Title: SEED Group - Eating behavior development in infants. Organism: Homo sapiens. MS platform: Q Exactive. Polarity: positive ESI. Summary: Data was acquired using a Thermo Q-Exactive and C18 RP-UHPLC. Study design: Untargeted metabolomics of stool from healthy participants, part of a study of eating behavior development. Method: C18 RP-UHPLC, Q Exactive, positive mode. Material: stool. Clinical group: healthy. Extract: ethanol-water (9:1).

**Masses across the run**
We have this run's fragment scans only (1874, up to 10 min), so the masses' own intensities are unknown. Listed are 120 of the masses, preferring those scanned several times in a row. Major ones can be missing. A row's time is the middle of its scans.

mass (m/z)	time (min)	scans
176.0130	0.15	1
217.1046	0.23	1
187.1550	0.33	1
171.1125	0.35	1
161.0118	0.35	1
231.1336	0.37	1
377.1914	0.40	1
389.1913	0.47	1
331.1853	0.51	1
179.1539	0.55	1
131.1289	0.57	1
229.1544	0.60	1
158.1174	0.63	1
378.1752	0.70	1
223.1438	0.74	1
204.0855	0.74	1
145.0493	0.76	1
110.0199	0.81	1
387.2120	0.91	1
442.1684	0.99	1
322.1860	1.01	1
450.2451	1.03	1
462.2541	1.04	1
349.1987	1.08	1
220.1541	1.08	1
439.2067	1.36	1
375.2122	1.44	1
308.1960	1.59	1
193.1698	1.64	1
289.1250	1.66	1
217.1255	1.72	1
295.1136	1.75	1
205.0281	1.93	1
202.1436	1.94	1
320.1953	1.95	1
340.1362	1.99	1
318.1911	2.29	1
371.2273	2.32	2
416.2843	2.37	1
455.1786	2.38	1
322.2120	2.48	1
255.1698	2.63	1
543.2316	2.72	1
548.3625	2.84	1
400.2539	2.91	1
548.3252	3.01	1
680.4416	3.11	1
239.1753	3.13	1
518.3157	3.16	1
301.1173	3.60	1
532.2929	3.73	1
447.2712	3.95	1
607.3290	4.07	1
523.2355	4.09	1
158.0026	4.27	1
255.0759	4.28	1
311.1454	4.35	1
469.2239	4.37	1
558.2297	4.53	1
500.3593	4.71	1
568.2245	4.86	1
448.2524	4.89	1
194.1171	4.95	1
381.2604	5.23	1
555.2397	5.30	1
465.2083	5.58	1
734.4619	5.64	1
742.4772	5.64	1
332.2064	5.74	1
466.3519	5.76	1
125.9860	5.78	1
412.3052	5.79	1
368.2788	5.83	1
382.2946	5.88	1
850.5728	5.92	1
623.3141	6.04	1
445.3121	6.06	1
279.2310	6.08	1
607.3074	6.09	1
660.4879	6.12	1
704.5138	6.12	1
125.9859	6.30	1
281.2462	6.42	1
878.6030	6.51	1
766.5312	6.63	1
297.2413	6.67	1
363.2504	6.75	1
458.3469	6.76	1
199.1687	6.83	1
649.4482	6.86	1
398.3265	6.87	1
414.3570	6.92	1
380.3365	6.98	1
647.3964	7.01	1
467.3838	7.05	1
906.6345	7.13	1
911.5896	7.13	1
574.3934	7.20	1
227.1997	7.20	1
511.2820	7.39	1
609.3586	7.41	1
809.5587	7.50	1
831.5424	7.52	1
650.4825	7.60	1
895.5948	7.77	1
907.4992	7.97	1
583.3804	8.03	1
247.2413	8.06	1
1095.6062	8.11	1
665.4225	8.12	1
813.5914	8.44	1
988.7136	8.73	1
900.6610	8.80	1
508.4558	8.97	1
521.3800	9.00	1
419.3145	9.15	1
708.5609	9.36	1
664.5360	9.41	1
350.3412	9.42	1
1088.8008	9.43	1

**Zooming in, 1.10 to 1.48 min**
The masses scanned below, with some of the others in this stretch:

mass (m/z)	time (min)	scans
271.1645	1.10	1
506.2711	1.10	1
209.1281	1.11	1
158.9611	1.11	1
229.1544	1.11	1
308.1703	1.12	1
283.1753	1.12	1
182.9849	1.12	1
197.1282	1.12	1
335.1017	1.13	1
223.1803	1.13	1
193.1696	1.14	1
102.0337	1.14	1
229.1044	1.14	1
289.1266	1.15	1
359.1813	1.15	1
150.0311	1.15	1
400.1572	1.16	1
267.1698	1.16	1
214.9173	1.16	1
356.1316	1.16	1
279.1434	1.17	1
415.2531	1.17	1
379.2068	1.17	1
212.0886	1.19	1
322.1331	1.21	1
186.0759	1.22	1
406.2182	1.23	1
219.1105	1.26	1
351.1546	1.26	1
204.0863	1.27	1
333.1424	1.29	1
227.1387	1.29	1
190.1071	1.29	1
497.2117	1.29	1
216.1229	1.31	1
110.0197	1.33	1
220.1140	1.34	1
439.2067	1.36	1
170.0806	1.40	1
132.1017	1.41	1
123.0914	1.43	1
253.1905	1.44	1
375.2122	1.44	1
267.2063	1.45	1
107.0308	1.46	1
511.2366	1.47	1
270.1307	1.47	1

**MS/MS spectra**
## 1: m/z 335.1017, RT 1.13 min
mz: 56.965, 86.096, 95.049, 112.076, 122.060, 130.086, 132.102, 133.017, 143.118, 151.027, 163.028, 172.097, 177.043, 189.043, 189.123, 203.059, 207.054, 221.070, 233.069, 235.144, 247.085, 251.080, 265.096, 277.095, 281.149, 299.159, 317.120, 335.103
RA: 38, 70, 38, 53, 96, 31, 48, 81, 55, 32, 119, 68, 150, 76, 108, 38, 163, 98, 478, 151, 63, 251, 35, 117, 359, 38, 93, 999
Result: Reads as metal adduct ion. Estimated probability 0.61.

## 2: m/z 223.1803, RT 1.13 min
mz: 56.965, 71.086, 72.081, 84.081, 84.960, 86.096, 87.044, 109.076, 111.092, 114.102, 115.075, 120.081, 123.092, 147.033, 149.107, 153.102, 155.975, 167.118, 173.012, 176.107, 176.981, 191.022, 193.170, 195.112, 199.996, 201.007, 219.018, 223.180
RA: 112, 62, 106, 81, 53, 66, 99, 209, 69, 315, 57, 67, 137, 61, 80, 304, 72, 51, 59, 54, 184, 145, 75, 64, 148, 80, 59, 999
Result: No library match. No formula scored well. Neutral losses: CH2O to 193.170, C4H8 to 167.118. Small ions: 167.118 C9H15N2O+, 149.107 C9H13N2+, 123.092 C7H11N2+, 120.081 C8H10N+, 111.092 C6H11N2+, 109.076 C6H9N2+, 86.096 C5H12N+, 84.081 C5H10N+, 72.081 C4H10N+, 71.086 C5H11+. Often a marker: 120.081 (phenylalanine immonium), 86.096 (leucine or isoleucine immonium), 84.081 (lysine or pipecolate immonium); isomers are possible.

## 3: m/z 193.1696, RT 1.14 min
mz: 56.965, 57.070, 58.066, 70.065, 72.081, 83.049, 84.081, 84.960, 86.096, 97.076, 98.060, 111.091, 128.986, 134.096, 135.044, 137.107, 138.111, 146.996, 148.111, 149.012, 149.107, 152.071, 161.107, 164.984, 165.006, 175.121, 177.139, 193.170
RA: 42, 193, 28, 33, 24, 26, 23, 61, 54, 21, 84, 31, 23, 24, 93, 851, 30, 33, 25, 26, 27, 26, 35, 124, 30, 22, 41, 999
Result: Composition C12H21N2+; not identified further. Estimated probability 0.98.
Annotated peaks: 193.170 = C12H21N2+ precursor; 177.139 = C11H17N2+ (loss of CH4); 137.107 = C8H13N2+ (loss of C4H8); 86.096 = C5H12N+ (loss of C7H9N); 57.070 = C4H9+ (loss of C8H12N2)

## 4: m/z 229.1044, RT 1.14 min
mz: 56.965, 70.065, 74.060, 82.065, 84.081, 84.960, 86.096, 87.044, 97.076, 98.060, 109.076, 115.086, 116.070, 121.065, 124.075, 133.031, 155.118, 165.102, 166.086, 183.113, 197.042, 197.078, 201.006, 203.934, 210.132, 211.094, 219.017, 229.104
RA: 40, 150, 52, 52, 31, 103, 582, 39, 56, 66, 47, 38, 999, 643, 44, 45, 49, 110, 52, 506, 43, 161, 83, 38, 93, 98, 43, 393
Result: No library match. No formula scored well. Neutral losses: CH4O to 197.078. Small ions: 97.076 C5H9N2+, 86.096 C5H12N+, 82.065 C5H8N+, 74.060 C3H8NO+, 70.065 C4H8N+. Often a marker: 86.096 (leucine or isoleucine immonium), 70.065 (proline immonium); isomers are possible.

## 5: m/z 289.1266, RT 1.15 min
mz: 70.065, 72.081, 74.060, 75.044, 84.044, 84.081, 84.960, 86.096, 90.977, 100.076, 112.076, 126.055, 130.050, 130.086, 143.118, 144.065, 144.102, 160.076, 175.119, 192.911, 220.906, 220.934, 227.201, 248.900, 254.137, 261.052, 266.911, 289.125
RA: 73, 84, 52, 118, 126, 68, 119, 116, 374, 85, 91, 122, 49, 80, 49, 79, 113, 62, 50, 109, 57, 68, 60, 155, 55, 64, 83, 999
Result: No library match. No formula scored well. Small ions: 144.102 C7H14NO2+, 144.065 C6H10NO3+, 130.086 C6H12NO2+, 130.050 C5H8NO3+, 112.076 C6H10NO+, 86.096 C5H12N+, 84.081 C5H10N+, 84.044 C4H6NO+, 75.044 C3H7O2+, 74.060 C3H8NO+, 72.081 C4H10N+, 70.065 C4H8N+. Often a marker: 86.096 (leucine or isoleucine immonium), 84.081 (lysine or pipecolate immonium), 84.044 (glutamate or glutamine fragment); isomers are possible.

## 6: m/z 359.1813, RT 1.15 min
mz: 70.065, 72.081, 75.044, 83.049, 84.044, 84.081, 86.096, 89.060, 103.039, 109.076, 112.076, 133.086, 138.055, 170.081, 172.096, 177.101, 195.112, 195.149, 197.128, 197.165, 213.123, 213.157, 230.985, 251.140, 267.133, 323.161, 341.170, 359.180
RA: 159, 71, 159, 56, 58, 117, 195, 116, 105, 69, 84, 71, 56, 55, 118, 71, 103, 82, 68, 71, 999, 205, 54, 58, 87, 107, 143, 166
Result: Best ion formula, uncertain: C16H27N2O7+. Estimated probability 0.57.
Annotated peaks: 359.180 = C16H27N2O7+ precursor; 341.170 = C16H25N2O6+ (loss of H2O); 323.161 = C16H23N2O5+ (loss of 2 H2O); 267.133 = C13H19N2O4+ (loss of C3H8O3); 251.140 = C13H19N2O3+ (loss of C3H8O4); 213.123 = C10H17N2O3+ (loss of C6H10O4); 197.165 = C11H21N2O+ (loss of C5H6O6); 197.128 = C10H17N2O2+ (loss of C6H10O5); 195.149 = C11H19N2O+ (loss of C5H8O6); 195.112 = C10H15N2O2+ (loss of C6H12O5); 177.101 = C10H13N2O+ (loss of C6H14O6); 172.096 = C8H14NO3+ (loss of C8H13NO4); 170.081 = C8H12NO3+ (loss of C8H15NO4); 138.055 = C7H8NO2+; 112.076 = C6H10NO+; 109.076 = C6H9N2+; 103.039 = C4H7O3+; 89.060 = C4H9O2+; 86.096 = C5H12N+; 84.081 = C5H10N+; 84.044 = C4H6NO+; 83.049 = C5H7O+; 75.044 = C3H7O2+; 72.081 = C4H10N+; 70.065 = C4H8N+

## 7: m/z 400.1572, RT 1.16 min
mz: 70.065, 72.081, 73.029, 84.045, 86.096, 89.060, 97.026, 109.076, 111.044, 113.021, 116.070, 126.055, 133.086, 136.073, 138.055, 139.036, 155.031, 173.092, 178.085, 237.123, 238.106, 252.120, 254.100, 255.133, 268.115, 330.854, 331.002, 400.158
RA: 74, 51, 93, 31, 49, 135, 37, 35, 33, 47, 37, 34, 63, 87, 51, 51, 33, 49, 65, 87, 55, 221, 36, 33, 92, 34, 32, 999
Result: Best ion formula, uncertain: C16H27NNaO9+. This ion alone may not settle the call. Estimated probability 0.56.
Annotated peaks: 400.158 = C16H27NNaO9+ precursor; 268.115 = C11H19NNaO5+ (loss of C5H8O4); 254.100 = C10H17NNaO5+ (loss of C6H10O4); 252.120 = C11H19NNaO4+ (loss of C5H8O5); 238.106 = C10H17NNaO4+ (loss of C6H10O5); 178.085 = C8H13NNaO2+; 155.031 = C5H8NaO4+; 139.036 = C5H8NaO3+; 138.055 = C7H8NO2+; 136.073 = C6H11NNaO+; 126.055 = C6H8NO2+; 116.070 = C5H10NO2+; 113.021 = C3H6NaO3+; 111.044 = C6H7O2+; 97.026 = C3H6NaO2+; 89.060 = C4H9O2+; 86.096 = C5H12N+; 84.045 = C4H6NO+; 73.029 = C3H5O2+; 72.081 = C4H10N+; 70.065 = C4H8N+

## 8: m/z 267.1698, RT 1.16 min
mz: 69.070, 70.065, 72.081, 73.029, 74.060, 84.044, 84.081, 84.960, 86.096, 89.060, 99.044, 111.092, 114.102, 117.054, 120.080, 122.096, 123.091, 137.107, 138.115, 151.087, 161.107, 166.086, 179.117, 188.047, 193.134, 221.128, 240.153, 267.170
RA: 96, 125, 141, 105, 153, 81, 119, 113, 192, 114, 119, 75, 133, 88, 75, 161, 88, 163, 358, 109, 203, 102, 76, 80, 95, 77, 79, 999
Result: Best ion formula, uncertain: C14H23N2O3+. Estimated probability 0.86.
Annotated peaks: 267.170 = C14H23N2O3+ precursor; 221.128 = C12H17N2O2+ (loss of C2H6O); 193.134 = C11H17N2O+ (loss of C3H6O2); 179.117 = C10H15N2O+ (loss of C4H8O2); 166.086 = C9H12NO2+ (loss of C5H11NO); 161.107 = C10H13N2+ (loss of C4H10O3); 151.087 = C8H11N2O+ (loss of C6H12O2); 137.107 = C8H13N2+ (loss of C6H10O3); 123.091 = C7H11N2+ (loss of C7H12O3); 122.096 = C8H12N+ (loss of C6H11NO3); 120.080 = C8H10N+ (loss of C6H13NO3); 117.054 = C5H9O3+ (loss of C9H14N2); 111.092 = C6H11N2+ (loss of C8H12O3); 99.044 = C5H7O2+ (loss of C9H16N2O); 86.096 = C5H12N+ (loss of C9H11NO3); 84.081 = C5H10N+ (loss of C9H13NO3); 84.044 = C4H6NO+ (loss of C10H17NO2); 74.060 = C3H8NO+ (loss of C11H15NO2); 73.029 = C3H5O2+ (loss of C11H18N2O); 72.081 = C4H10N+ (loss of C10H13NO3); 70.065 = C4H8N+ (loss of C10H15NO3); 69.070 = C5H9+ (loss of C9H14N2O3)

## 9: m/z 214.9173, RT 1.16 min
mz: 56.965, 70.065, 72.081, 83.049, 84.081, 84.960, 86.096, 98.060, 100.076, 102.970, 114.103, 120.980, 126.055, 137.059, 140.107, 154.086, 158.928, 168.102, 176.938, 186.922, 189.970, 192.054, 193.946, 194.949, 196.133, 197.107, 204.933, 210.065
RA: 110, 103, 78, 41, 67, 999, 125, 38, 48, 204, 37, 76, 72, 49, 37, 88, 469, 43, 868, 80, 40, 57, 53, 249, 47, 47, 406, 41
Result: Reads as inorganic or metal-containing ion. Estimated probability 0.80.

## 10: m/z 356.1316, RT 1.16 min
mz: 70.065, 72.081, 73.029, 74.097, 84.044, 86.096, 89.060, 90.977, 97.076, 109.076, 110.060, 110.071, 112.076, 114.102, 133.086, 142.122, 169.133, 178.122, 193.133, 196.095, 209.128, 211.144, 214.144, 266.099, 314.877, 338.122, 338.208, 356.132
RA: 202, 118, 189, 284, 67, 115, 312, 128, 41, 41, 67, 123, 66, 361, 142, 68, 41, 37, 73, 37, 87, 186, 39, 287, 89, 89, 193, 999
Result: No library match. No formula scored well. Neutral losses: H2O to 338.122. Small ions: 109.076 C6H9N2+, 97.076 C5H9N2+, 89.060 C4H9O2+, 86.096 C5H12N+, 84.044 C4H6NO+, 74.097 C4H12N+, 73.029 C3H5O2+, 72.081 C4H10N+, 70.065 C4H8N+. Often a marker: 89.060 (polyethylene glycol unit), 86.096 (leucine or isoleucine immonium), 84.044 (glutamate or glutamine fragment); isomers are possible.

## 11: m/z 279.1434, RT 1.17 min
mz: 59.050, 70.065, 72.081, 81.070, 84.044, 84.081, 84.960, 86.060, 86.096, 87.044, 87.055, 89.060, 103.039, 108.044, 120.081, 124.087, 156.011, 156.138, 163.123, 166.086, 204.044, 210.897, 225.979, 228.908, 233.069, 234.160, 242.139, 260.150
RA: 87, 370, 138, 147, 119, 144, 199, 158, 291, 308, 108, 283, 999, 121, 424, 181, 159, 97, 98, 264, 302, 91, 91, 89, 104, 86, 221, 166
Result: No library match. No formula scored well. Small ions: 163.123 C10H15N2+, 156.138 C9H18NO+, 120.081 C8H10N+, 103.039 C4H7O3+, 89.060 C4H9O2+, 87.055 C3H7N2O+, 87.044 C4H7O2+, 86.096 C5H12N+, 86.060 C4H8NO+, 84.081 C5H10N+, 84.044 C4H6NO+, 81.070 C6H9+, 72.081 C4H10N+, 70.065 C4H8N+, 59.050 C3H7O+. Often a marker: 120.081 (phenylalanine immonium), 89.060 (polyethylene glycol unit), 86.096 (leucine or isoleucine immonium); isomers are possible.

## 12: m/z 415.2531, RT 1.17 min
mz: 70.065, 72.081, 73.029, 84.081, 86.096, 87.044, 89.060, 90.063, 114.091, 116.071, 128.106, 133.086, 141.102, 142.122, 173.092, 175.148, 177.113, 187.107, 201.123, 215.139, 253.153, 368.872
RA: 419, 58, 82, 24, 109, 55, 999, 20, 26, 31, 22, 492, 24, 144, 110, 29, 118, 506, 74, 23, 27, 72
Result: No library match. No formula scored well. Small ions: 173.092 C7H13N2O3+, 89.060 C4H9O2+, 87.044 C4H7O2+, 86.096 C5H12N+, 73.029 C3H5O2+, 72.081 C4H10N+, 70.065 C4H8N+. Often a marker: 89.060 (polyethylene glycol unit), 70.065 (proline immonium); isomers are possible.

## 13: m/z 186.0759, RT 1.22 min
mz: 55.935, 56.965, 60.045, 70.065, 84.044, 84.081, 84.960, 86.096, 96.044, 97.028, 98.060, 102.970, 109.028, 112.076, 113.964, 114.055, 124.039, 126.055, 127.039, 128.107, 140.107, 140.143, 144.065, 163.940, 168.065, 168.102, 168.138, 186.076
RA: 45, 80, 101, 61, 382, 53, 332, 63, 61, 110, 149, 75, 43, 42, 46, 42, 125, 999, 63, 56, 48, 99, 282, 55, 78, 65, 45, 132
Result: Composition C8H12NO4+; not identified further. Estimated probability 1.00.
Annotated peaks: 186.076 = C8H12NO4+ precursor; 168.065 = C8H10NO3+ (loss of H2O); 144.065 = C6H10NO3+ (loss of C2H2O); 127.039 = C6H7O3+ (loss of C2H5NO); 126.055 = C6H8NO2+ (loss of C2H4O2); 124.039 = C6H6NO2+ (loss of C2H6O2); 114.055 = C5H8NO2+ (loss of C3H4O2); 112.076 = C6H10NO+ (loss of C2H2O3); 109.028 = C6H5O2+ (loss of C2H7NO2); 98.060 = C5H8NO+ (loss of C3H4O3); 97.028 = C5H5O2+ (loss of C3H7NO2); 96.044 = C5H6NO+ (loss of C3H6O3); 86.096 = C5H12N+ (loss of C3O4); 84.081 = C5H10N+ (loss of C3H2O4); 84.044 = C4H6NO+ (loss of C4H6O3); 70.065 = C4H8N+ (loss of C4H4O4); 60.045 = C2H6NO+ (loss of C6H6O3)
Ranked candidates for C8H13NO5 [M+H-H2O]+: 0.17 CC(=O)NC1C2OCC(O2)C(O)C1O; 0.83 other

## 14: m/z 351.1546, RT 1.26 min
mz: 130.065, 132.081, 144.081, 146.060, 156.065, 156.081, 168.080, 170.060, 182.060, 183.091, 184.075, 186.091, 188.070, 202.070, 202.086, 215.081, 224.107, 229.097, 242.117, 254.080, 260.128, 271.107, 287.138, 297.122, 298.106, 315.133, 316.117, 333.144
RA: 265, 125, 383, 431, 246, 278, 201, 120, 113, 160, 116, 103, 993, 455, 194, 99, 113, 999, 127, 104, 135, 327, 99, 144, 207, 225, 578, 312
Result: Composition C17H23N2O6+; not identified further. Estimated probability 0.99.
Annotated peaks: 333.144 = C17H21N2O5+ (loss of H2O); 316.117 = C17H18NO5+ (loss of H2O + NH3); 315.133 = C17H19N2O4+ (loss of 2 H2O); 298.106 = C17H16NO4+ (loss of 2 H2O + NH3); 297.122 = C17H17N2O3+ (loss of 3 H2O); 287.138 = C16H19N2O3+ (loss of CH2O2 + H2O); 271.107 = C15H15N2O3+; 260.128 = C15H18NO3+ (loss of C2H5NO3); 254.080 = C15H12NO3+; 242.117 = C15H16NO2+ (loss of C2H7NO4); 229.097 = C13H13N2O2+ (loss of C4H10O4); 224.107 = C15H14NO+; 215.081 = C12H11N2O2+ (loss of C5H12O4); 202.086 = C12H12NO2+ (loss of C5H11NO4); 202.070 = C8H12NO5+ (loss of C9H11NO); 188.070 = C11H10NO2+ (loss of C6H13NO4); 186.091 = C12H12NO+ (loss of C5H11NO5); 184.075 = C12H10NO+ (loss of C5H13NO5); 183.091 = C12H11N2+ (loss of C5H12O6); 182.060 = C12H8NO+; 170.060 = C11H8NO+ (loss of C6H15NO5); 168.080 = C12H10N+ (loss of C5H13NO6); 156.081 = C11H10N+ (loss of C6H13NO6); 156.065 = C7H10NO3+ (loss of C10H13NO3); 146.060 = C9H8NO+; 144.081 = C10H10N+; 132.081 = C9H10N+; 130.065 = C9H8N+

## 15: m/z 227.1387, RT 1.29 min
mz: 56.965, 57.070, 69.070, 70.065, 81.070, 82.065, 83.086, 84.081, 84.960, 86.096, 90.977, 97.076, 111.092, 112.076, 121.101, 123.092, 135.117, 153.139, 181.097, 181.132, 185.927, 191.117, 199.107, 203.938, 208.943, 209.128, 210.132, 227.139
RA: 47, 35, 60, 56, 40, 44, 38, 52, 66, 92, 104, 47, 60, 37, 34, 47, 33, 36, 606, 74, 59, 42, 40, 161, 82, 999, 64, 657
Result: Composition C11H19N2O3+; not identified further. Estimated probability 0.97.
Annotated peaks: 227.139 = C11H19N2O3+ precursor; 209.128 = C11H17N2O2+ (loss of H2O); 199.107 = C9H15N2O3+ (loss of C2H4); 191.117 = C11H15N2O+ (loss of 2 H2O); 181.097 = C9H13N2O2+ (loss of C2H6O); 123.092 = C7H11N2+ (loss of C4H8O3); 111.092 = C6H11N2+ (loss of C5H8O3); 97.076 = C5H9N2+ (loss of C6H10O3); 86.096 = C5H12N+ (loss of C6H7NO3); 84.081 = C5H10N+ (loss of C6H9NO3); 82.065 = C5H8N+ (loss of C6H11NO3); 70.065 = C4H8N+ (loss of C7H11NO3); 69.070 = C5H9+ (loss of C6H10N2O3)

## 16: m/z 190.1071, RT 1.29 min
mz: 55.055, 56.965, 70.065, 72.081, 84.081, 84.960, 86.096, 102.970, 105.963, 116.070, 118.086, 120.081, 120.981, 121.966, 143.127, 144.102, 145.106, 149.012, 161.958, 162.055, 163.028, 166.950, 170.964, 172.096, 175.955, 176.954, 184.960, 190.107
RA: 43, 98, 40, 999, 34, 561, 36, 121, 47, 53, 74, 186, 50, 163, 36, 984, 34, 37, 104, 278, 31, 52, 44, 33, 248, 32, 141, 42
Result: Composition C8H16NO4+; not identified further. Estimated probability 1.00. Class: Carboxylic acids and derivatives.
Annotated peaks: 190.107 = C8H16NO4+ precursor; 144.102 = C7H14NO2+ (loss of CH2O2); 118.086 = C5H12NO2+ (loss of C3H4O2); 116.070 = C5H10NO2+ (loss of C3H6O2); 72.081 = C4H10N+ (loss of C4H6O4); 55.055 = C4H7+ (loss of C4H9NO4)

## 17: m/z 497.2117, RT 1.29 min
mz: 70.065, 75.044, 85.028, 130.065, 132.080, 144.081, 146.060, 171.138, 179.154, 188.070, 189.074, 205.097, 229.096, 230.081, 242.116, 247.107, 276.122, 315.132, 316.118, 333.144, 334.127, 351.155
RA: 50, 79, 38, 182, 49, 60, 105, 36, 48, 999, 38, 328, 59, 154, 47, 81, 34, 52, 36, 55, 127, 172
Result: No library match. Tentative formulas, best first: C23H33N2O10+, score 0.60. The first would be C23H32N2O10 as [M+H]+. If C23H33N2O10+: peaks explained: 351.155 C17H23N2O6+, 334.127 C17H20NO6+, 333.144 C17H21N2O5+, 315.132 C17H19N2O4+, 247.107 C13H15N2O3+, 242.116 C15H16NO2+, 230.081 C13H12NO3+, 229.096 C13H13N2O2+, 205.097 C11H13N2O2+, 188.070 C11H10NO2+, 179.154 C11H19N2+, 146.060 C9H8NO+, 144.081 C10H10N+, 132.080 C9H10N+, 130.065 C9H8N+, 75.044 C3H7O2+, 70.065 C4H8N+. Neutral losses: C6H10O4 to 351.155.

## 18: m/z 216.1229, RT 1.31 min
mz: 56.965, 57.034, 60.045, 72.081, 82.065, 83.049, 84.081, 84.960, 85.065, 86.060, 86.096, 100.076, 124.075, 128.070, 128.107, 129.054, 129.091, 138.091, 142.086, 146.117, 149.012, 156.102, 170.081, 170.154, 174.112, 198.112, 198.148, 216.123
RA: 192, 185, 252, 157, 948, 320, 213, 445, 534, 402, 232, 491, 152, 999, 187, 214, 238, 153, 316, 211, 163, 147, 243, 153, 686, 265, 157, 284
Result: Composition C10H18NO4+; not identified further. Estimated probability 1.00. Class: Carboxylic acids and derivatives.
Annotated peaks: 216.123 = C10H18NO4+ precursor; 198.112 = C10H16NO3+ (loss of H2O); 174.112 = C8H16NO3+ (loss of C2H2O); 170.081 = C8H12NO3+ (loss of C2H6O); 156.102 = C8H14NO2+ (loss of C2H4O2); 146.117 = C7H16NO2+ (loss of C3H2O2); 142.086 = C7H12NO2+ (loss of C3H6O2); 138.091 = C8H12NO+ (loss of C2H6O3); 129.091 = C7H13O2+ (loss of C3H5NO2); 129.054 = C6H9O3+ (loss of C4H9NO); 128.107 = C7H14NO+ (loss of C3H4O3); 128.070 = C6H10NO2+ (loss of C4H8O2); 124.075 = C7H10NO+ (loss of C3H8O3); 100.076 = C5H10NO+ (loss of C5H8O3); 86.096 = C5H12N+ (loss of C5H6O4); 86.060 = C4H8NO+ (loss of C6H10O3); 85.065 = C5H9O+ (loss of C5H9NO3); 84.081 = C5H10N+ (loss of C5H8O4); 83.049 = C5H7O+ (loss of C5H11NO3); 82.065 = C5H8N+ (loss of C5H10O4); 72.081 = C4H10N+ (loss of C6H8O4); 60.045 = C2H6NO+ (loss of C8H12O3); 57.034 = C3H5O+ (loss of C7H13NO3)

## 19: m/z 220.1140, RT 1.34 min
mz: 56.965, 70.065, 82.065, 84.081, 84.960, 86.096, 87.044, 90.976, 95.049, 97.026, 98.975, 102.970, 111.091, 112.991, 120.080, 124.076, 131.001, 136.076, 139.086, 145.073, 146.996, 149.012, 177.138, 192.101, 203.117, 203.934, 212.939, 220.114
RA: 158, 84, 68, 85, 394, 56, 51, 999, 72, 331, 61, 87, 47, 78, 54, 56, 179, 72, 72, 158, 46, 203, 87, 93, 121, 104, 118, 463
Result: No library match. No formula scored well. Small ions: 120.080 C8H10N+, 84.081 C5H10N+, 82.065 C5H8N+, 70.065 C4H8N+.

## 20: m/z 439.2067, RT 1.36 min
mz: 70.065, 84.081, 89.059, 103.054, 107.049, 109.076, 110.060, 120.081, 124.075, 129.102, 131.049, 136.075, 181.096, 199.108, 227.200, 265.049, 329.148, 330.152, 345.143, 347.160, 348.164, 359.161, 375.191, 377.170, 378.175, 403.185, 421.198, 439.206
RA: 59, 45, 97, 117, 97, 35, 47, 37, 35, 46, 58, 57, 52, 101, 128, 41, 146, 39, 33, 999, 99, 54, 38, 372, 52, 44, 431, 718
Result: Best ion formula, uncertain: C21H31N2O8+. This ion alone may not settle the call. Estimated probability 0.64.
Annotated peaks: 439.206 = C21H31N2O8+ precursor; 421.198 = C21H29N2O7+ (loss of H2O); 403.185 = C21H27N2O6+ (loss of 2 H2O); 377.170 = C19H25N2O6+ (loss of C2H6O2); 359.161 = C19H23N2O5+; 347.160 = C18H23N2O5+ (loss of C3H8O3); 329.148 = C18H21N2O4+; 227.200 = C14H27O2+; 199.108 = C9H15N2O3+; 181.096 = C9H13N2O2+; 136.075 = C8H10NO+; 131.049 = C9H7O+; 129.102 = C6H13N2O+; 110.060 = C6H8NO+; 107.049 = C7H7O+; 103.054 = C8H7+; 89.059 = C4H9O2+; 84.081 = C5H10N+; 70.065 = C4H8N+

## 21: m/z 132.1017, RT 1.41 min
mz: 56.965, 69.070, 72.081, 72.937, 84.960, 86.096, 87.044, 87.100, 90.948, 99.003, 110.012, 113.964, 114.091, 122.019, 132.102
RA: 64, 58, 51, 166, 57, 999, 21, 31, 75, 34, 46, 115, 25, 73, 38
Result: Ion C6H14NO2+, likely [M+H]+ of C6H13NO2; structure open. Estimated probability 0.98. Class: Carboxylic acids and derivatives.
Annotated peaks: 132.102 = C6H14NO2+ precursor; 86.096 = C5H12N+ (loss of CH2O2); 72.081 = C4H10N+ (loss of C2H4O2); 69.070 = C5H9+ (loss of CH5NO2)
Ranked candidates for C6H13NO2 [M+H]+: 0.25 Leucine, CC(C)CC(N)C(=O)O; 0.12 Isoleucine, CCC(C)C(N)C(=O)O; 0.05 Norleucine, CCCCC(N)C(=O)O; 0.58 other

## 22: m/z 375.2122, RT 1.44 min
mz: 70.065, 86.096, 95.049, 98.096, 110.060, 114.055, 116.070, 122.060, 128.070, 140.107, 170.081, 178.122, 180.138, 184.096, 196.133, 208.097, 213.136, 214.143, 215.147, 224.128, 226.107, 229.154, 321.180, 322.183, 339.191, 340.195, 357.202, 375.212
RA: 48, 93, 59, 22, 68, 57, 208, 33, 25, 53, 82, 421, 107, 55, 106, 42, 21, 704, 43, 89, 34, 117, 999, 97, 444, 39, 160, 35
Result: Ion C17H31N2O7+, likely [M+H]+ of C17H30N2O7; structure open. Estimated probability 0.96. Class: Carboxylic acids and derivatives.
Annotated peaks: 375.212 = C17H31N2O7+ precursor; 357.202 = C17H29N2O6+ (loss of H2O); 339.191 = C17H27N2O5+ (loss of 2 H2O); 321.180 = C17H25N2O4+ (loss of 3 H2O); 229.154 = C11H21N2O3+ (loss of C6H10O4); 224.128 = C12H18NO3+ (loss of C5H13NO4); 214.143 = C11H20NO3+ (loss of C6H11NO4); 196.133 = C11H18NO2+ (loss of C6H13NO5); 184.096 = C9H14NO3+ (loss of C8H17NO4); 180.138 = C11H18NO+ (loss of C6H13NO6); 178.122 = C11H16NO+ (loss of C6H15NO6); 170.081 = C8H12NO3+; 140.107 = C8H14NO+; 116.070 = C5H10NO2+; 114.055 = C5H8NO2+; 110.060 = C6H8NO+; 95.049 = C6H7O+; 86.096 = C5H12N+; 70.065 = C4H8N+

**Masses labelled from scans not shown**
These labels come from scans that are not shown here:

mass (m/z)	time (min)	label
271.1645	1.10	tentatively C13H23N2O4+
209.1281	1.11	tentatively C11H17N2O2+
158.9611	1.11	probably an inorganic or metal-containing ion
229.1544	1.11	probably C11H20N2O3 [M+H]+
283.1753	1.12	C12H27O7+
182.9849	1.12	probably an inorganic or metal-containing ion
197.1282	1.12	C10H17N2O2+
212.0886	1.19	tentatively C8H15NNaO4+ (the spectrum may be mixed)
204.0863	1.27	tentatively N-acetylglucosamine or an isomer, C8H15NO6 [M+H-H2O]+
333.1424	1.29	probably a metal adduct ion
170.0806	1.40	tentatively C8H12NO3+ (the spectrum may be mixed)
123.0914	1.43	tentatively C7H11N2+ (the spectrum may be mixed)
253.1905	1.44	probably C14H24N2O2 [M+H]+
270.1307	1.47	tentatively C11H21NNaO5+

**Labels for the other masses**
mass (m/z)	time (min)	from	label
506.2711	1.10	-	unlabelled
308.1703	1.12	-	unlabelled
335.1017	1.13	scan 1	probably a metal adduct ion
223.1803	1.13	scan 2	unlabelled
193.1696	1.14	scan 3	C12H21N2+
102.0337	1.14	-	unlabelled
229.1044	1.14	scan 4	unlabelled
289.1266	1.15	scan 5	unlabelled
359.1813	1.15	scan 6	tentatively C16H27N2O7+
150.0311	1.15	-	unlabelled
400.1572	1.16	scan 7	tentatively C16H27NNaO9+
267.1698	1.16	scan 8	tentatively C14H23N2O3+
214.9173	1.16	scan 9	probably an inorganic or metal-containing ion
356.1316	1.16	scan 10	unlabelled
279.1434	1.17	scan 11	unlabelled
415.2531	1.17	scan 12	unlabelled
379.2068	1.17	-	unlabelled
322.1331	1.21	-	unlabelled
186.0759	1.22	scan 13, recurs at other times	C8H12NO4+ (perhaps background, or a peak's tail)
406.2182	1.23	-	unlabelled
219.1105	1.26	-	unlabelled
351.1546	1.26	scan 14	C17H23N2O6+
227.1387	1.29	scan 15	C11H19N2O3+
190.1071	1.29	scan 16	C8H16NO4+
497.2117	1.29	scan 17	unlabelled
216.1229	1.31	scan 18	C10H18NO4+
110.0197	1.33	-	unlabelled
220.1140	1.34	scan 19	unlabelled
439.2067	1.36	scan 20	tentatively C21H31N2O8+
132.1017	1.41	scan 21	probably C6H13NO2 [M+H]+
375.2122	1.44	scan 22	probably C17H30N2O7 [M+H]+
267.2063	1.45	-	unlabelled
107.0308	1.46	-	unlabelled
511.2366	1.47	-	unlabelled